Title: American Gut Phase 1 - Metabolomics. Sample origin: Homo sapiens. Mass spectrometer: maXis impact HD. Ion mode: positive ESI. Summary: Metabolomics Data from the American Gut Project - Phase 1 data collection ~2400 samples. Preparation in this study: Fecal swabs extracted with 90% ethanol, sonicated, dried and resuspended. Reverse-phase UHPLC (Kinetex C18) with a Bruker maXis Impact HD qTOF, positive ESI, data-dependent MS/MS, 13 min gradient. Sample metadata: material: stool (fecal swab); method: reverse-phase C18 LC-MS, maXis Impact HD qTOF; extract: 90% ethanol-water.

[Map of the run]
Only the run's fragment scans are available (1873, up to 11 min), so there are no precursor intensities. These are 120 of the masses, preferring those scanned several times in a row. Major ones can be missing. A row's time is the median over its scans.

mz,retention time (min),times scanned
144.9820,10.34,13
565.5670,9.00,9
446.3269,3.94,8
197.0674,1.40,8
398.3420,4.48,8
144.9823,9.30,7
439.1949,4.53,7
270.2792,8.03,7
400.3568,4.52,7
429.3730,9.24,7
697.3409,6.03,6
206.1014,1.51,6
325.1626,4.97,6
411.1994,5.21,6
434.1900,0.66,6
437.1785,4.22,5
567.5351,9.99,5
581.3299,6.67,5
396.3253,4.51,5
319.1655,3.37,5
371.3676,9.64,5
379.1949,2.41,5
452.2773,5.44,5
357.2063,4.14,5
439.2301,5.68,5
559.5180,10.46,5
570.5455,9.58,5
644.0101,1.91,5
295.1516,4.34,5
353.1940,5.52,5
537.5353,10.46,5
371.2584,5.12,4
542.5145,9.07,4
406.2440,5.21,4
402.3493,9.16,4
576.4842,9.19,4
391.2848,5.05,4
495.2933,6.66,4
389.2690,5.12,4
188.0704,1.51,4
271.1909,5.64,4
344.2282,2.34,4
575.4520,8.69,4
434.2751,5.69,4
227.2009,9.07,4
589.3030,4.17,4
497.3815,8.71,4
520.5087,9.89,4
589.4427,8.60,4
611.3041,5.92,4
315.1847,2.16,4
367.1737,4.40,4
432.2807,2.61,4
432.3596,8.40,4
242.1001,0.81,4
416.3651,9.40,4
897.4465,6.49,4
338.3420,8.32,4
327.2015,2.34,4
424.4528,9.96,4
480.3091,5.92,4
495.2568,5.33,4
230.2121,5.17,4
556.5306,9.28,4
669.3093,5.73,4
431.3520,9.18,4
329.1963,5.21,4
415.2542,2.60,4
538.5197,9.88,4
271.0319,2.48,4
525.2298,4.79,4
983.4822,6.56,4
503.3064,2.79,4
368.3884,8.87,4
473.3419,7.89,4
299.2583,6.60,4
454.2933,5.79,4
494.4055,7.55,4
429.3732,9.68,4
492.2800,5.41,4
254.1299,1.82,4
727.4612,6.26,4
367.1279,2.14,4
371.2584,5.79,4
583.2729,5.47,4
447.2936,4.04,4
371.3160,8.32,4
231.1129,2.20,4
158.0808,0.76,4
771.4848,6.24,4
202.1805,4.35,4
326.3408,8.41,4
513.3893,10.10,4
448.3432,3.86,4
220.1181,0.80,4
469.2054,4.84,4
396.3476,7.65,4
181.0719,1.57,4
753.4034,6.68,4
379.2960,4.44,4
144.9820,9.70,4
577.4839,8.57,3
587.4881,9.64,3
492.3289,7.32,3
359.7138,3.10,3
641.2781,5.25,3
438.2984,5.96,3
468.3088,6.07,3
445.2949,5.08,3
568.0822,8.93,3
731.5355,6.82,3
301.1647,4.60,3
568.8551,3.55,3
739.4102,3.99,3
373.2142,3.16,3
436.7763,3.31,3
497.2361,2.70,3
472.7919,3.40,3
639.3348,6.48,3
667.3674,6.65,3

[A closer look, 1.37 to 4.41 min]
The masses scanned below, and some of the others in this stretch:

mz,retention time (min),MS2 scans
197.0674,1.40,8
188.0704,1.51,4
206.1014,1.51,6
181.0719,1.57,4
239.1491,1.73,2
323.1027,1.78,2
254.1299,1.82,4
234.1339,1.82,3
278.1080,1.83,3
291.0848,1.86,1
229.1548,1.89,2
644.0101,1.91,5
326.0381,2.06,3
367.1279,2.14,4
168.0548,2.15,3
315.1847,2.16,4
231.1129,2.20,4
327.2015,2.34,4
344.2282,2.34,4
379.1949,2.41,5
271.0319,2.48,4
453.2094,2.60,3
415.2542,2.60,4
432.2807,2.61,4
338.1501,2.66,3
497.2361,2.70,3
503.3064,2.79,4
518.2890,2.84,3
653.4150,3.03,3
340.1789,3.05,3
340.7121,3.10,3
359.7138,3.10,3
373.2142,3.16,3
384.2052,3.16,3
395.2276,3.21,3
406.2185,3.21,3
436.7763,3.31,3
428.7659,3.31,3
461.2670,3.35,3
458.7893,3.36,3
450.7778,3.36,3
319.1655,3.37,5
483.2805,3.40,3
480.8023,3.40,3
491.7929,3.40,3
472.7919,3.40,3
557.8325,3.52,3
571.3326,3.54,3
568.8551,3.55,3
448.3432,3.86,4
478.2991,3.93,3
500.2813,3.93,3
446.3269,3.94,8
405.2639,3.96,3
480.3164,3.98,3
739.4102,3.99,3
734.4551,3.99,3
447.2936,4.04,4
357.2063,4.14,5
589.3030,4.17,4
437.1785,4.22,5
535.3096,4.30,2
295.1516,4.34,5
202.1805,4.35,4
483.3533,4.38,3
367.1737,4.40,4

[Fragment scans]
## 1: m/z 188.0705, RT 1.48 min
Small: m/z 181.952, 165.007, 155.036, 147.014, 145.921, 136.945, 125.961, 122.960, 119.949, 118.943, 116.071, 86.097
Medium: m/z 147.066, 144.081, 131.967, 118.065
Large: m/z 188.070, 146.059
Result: Composition C11H10NO2+; not identified further.

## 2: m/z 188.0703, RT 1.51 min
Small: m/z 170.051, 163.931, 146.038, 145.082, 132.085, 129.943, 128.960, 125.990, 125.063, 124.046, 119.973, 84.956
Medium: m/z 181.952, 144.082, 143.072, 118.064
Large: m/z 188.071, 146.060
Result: Best ion formula, uncertain: C11H10NO2+.

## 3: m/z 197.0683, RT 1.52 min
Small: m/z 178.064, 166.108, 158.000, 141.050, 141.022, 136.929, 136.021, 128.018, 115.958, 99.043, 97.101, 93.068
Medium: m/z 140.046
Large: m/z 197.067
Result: Small ions: 140.046 C5H6N3O2+.

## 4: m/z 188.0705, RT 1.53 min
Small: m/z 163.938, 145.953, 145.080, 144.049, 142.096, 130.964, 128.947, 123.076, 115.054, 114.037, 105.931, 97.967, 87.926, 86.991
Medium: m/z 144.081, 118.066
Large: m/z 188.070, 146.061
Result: Composition C11H10NO2+; not identified further.
Peak assignments: 115.054 = C9H7+ (loss of C2H3NO2) | 118.066 = C8H8N+ (loss of C3H2O2) | 144.081 = C10H10N+ (loss of CO2) | 146.061 = C9H8NO+ (loss of C2H2O) | 188.070 = C11H10NO2+ (precursor)

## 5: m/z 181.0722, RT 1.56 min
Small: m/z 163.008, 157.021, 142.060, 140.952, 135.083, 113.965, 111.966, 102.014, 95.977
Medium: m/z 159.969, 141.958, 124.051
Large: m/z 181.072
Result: Composition C7H9N4O2+; not identified further. A better scan would help confirm this.

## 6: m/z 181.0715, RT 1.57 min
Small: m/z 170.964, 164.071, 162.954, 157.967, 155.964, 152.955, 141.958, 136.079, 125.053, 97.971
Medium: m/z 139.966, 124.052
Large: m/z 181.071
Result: Composition C7H9N4O2+; not identified further. A better scan would help confirm this.

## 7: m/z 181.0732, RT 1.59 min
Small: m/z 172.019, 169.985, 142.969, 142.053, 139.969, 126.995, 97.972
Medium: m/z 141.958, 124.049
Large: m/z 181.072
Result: Likely inorganic or metal-containing ion. A better scan would help confirm this.

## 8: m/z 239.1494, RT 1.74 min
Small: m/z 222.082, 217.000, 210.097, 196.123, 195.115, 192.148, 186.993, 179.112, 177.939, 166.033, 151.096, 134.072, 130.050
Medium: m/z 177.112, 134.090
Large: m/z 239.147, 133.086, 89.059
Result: Tentative formulas, best first: C10H23O6+, score 0.61. If right, neutral C10H22O6, [M+H]+. Assuming C10H23O6+: fragments: 177.112 C8H17O4+, 151.096 C6H15O4+, 133.086 C6H13O3+, 89.059 C4H9O2+.

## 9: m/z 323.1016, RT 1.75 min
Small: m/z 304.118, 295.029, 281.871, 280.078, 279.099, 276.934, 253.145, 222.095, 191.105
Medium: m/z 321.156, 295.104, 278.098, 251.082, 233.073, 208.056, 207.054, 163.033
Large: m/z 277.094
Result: Best ion formula, uncertain: C18H15N2O4+. A better scan would help confirm this.

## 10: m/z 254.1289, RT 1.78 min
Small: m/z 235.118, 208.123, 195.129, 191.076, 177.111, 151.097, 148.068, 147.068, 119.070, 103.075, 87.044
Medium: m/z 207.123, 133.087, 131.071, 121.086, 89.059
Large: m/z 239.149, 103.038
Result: Small ions: 121.086 C5H13O3+.

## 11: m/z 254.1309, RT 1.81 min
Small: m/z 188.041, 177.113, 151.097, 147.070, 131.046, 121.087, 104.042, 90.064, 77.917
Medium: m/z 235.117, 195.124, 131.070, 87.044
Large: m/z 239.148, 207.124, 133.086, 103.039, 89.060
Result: No annotation.

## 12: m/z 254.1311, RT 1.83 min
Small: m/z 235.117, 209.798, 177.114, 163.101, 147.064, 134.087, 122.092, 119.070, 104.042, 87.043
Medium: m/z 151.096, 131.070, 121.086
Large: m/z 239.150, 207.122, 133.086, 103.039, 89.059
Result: Unassigned.

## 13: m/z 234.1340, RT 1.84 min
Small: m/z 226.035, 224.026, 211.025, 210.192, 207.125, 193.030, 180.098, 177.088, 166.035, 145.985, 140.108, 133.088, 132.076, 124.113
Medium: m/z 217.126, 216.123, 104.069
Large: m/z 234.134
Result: Best ion formula, uncertain: C10H20NO5+.

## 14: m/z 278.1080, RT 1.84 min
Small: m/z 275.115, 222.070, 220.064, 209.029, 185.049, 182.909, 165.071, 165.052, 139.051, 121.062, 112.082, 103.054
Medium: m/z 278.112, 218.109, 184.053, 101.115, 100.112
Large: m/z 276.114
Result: No confident match or formula.

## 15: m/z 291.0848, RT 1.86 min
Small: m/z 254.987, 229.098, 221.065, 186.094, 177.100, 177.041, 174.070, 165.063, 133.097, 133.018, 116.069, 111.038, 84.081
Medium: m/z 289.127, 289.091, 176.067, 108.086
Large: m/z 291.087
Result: Small ions: 133.097 C5H13N2O2+, 84.081 C5H10N+.

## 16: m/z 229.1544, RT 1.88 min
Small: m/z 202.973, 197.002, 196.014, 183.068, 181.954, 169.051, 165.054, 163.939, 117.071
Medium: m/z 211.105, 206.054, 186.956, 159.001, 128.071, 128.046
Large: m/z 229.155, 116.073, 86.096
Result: Likely formula C11H20N2O3 ([M+H]+, ion C11H21N2O3+).

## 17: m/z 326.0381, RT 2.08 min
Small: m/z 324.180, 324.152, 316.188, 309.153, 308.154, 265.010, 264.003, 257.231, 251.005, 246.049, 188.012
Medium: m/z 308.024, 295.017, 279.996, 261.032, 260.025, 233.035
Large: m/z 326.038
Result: Best ion formula, uncertain: C11H12N5O3S2+.

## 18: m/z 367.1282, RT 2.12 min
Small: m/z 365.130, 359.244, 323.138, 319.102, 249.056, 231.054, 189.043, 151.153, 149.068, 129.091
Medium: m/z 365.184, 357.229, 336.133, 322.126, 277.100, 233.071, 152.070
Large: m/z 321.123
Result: Best ion formula, uncertain: C20H19N2O5+. A better scan would help confirm this.
Peak assignments: 152.070 = C8H10NO2+ | 233.071 = C15H9N2O+ | 321.123 = C19H17N2O3+ (loss of CH2O2)

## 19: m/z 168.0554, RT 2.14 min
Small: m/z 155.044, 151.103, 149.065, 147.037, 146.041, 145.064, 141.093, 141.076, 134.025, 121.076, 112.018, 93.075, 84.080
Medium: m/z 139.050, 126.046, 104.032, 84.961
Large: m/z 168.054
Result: Mass differences fit C2H2O to 126.046.

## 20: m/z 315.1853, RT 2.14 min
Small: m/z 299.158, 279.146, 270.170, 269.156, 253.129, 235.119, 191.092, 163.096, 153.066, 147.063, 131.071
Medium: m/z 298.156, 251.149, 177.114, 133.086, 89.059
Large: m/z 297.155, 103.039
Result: Reads as magnesium adduct ion (MgC15H31O3S+).

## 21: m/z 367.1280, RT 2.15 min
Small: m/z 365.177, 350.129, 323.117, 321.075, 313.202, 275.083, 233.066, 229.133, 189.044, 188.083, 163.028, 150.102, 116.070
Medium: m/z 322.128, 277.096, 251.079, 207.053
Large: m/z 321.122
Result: Best ion formula, uncertain: C20H19N2O5+. A better scan would help confirm this.

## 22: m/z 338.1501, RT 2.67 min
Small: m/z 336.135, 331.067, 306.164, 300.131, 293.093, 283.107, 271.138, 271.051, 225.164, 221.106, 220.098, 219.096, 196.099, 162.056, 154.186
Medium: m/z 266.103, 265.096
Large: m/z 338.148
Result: Composition C19H20N3O3+; not identified further.

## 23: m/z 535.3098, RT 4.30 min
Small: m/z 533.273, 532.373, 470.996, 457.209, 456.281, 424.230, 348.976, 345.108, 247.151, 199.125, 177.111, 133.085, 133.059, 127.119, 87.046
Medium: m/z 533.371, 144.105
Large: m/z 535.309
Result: Composition C24H48NaO11+; not identified further. Another ion of the same compound would help confirm this.

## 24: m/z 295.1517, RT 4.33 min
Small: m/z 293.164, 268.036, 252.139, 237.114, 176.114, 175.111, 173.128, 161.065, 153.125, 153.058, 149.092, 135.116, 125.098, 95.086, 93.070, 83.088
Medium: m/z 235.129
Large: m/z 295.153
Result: Composition C14H24NaO5+; not identified further. A better scan would help confirm this.

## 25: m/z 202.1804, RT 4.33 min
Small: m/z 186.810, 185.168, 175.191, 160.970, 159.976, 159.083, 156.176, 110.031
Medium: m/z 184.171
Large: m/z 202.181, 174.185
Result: Likely formula C11H23NO2 ([M+H]+, ion C11H24NO2+). A better scan would help confirm this.
Peak assignments: 174.185 = C10H24NO+ (loss of CO) | 184.171 = C11H22NO+ (loss of H2O) | 202.181 = C11H24NO2+ (precursor)

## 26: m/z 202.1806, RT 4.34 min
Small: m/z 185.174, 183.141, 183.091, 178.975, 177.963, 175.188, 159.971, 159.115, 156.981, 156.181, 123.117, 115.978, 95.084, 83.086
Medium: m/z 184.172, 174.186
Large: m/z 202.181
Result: Likely formula C11H23NO2 ([M+H]+, ion C11H24NO2+). A better scan would help confirm this.
Peak assignments: 174.186 = C10H24NO+ (loss of CO) | 202.181 = C11H24NO2+ (precursor)

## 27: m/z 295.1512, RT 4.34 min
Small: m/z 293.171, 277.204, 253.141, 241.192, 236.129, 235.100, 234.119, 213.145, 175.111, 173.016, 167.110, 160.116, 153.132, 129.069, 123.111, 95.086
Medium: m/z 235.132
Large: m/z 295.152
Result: Likely formula C14H24O5 ([M+Na]+, ion C14H24NaO5+). A better scan would help confirm this.
Ranked candidates for C14H24O5 [M+Na]+: CC(=O)OC1CC(C(C)(C)O)C(OC(C)=O)CC1C (0.17) | CC(=O)OCC(C)(OC(C)=O)C1CCC(CO)CC1 (in silico) (0.03) | something else (0.80)
Peak assignments: 95.086 = C7H11+ | 129.069 = C10H9+ | 235.132 = C14H19O3+ | 253.141 = C12H22NaO4+ (loss of C2H2O) | 295.152 = C14H24NaO5+ (precursor)

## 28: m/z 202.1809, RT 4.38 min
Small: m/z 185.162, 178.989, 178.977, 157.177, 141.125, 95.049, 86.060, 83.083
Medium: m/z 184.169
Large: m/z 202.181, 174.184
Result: Best ion formula, uncertain: C11H24NO2+. A better scan would help confirm this.

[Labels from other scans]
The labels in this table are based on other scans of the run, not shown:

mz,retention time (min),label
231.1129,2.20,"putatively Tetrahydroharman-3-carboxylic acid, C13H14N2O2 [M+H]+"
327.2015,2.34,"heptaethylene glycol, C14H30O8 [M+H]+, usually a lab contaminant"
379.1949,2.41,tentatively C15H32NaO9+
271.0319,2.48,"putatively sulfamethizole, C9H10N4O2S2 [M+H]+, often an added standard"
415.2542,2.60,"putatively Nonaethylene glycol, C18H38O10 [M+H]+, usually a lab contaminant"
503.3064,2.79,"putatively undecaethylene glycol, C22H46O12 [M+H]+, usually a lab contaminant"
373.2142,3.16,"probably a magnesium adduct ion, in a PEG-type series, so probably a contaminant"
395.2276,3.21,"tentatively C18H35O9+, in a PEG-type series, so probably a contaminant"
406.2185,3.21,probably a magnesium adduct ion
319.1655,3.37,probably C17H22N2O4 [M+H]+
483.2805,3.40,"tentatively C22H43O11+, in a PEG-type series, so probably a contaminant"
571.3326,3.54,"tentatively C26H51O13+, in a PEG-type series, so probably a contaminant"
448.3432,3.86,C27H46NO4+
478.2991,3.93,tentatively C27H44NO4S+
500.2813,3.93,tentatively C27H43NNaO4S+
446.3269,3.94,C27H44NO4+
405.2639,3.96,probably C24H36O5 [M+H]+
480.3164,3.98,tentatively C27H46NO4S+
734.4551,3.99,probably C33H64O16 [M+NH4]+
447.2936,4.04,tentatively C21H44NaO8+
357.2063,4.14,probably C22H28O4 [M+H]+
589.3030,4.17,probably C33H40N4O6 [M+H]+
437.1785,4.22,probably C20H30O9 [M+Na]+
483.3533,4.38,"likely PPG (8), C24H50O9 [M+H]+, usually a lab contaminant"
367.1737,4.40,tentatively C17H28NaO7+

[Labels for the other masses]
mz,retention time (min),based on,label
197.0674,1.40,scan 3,unknown
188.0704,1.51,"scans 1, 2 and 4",probably C11H10NO2+
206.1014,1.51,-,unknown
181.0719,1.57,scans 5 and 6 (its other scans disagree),probably C7H9N4O2+
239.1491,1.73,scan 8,unknown
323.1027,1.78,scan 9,tentatively C18H15N2O4+
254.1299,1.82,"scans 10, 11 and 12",unknown
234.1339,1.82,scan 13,tentatively C10H20NO5+
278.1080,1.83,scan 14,unknown
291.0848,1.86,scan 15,unknown
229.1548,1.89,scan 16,probably C11H20N2O3 [M+H]+
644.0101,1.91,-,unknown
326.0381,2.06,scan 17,tentatively C11H12N5O3S2+
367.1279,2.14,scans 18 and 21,tentatively C20H19N2O5+
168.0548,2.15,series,"likely a PEG-type polymer or detergent, one of a series with steps of C2H4O"
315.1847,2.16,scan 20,probably a magnesium adduct ion
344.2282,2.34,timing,"probably [M+NH4]+ of the molecule that gives 327.2015 (heptaethylene glycol), usually a lab contaminant"
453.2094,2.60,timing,"probably [M+K]+ of the molecule that gives 415.2542 (putatively Nonaethylene glycol), usually a lab contaminant"
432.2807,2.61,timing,"probably [M+NH4]+ of the molecule that gives 415.2542 (putatively Nonaethylene glycol), usually a lab contaminant"
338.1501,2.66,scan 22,probably C19H20N3O3+
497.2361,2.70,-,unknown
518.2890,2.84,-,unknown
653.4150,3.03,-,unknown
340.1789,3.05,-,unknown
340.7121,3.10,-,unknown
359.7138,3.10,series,"likely a PEG-type polymer or detergent, one of a series with steps of C2H4O"
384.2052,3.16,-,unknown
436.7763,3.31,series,"likely a PEG-type polymer or detergent, one of a series with steps of C2H4O"
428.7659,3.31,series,"likely a PEG-type polymer or detergent, one of a series with steps of C2H4O"
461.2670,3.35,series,"likely a PEG-type polymer or detergent, one of a series with steps of C2H4O"
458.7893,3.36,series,"likely a PEG-type polymer or detergent, one of a series with steps of C2H4O"
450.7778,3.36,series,"likely a PEG-type polymer or detergent, one of a series with steps of C2H4O"
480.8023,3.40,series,"likely a PEG-type polymer or detergent, one of a series with steps of C2H4O"
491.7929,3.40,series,"likely a PEG-type polymer or detergent, one of a series with steps of C2H4O"
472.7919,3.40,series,"likely a PEG-type polymer or detergent, one of a series with steps of C2H4O"
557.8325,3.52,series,"likely a PEG-type polymer or detergent, one of a series with steps of C2H4O"
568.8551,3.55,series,"likely a PEG-type polymer or detergent, one of a series with steps of C2H4O"
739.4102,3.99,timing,probably [M+Na]+ of the molecule that gives 734.4551 (C33H64O16)
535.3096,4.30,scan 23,probably C24H48NaO11+
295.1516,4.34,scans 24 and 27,probably C14H24O5 [M+Na]+
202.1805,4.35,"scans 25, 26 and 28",probably C11H23NO2 [M+H]+

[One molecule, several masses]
- At 2.34 min, 2 masses probably come from one molecule, heptaethylene glycol (C14H30O8), usually a lab contaminant: 327.2015 [M+H]+ and 344.2282 [M+NH4]+.
- At 2.60 min, 3 masses probably come from one molecule, putatively Nonaethylene glycol (C18H38O10), usually a lab contaminant: 415.2542 [M+H]+, 432.2807 [M+NH4]+ and 453.2094 [M+K]+.
- At 3.99 min, 2 masses probably come from one molecule, C33H64O16: 734.4551 [M+NH4]+ and 739.4102 [M+Na]+.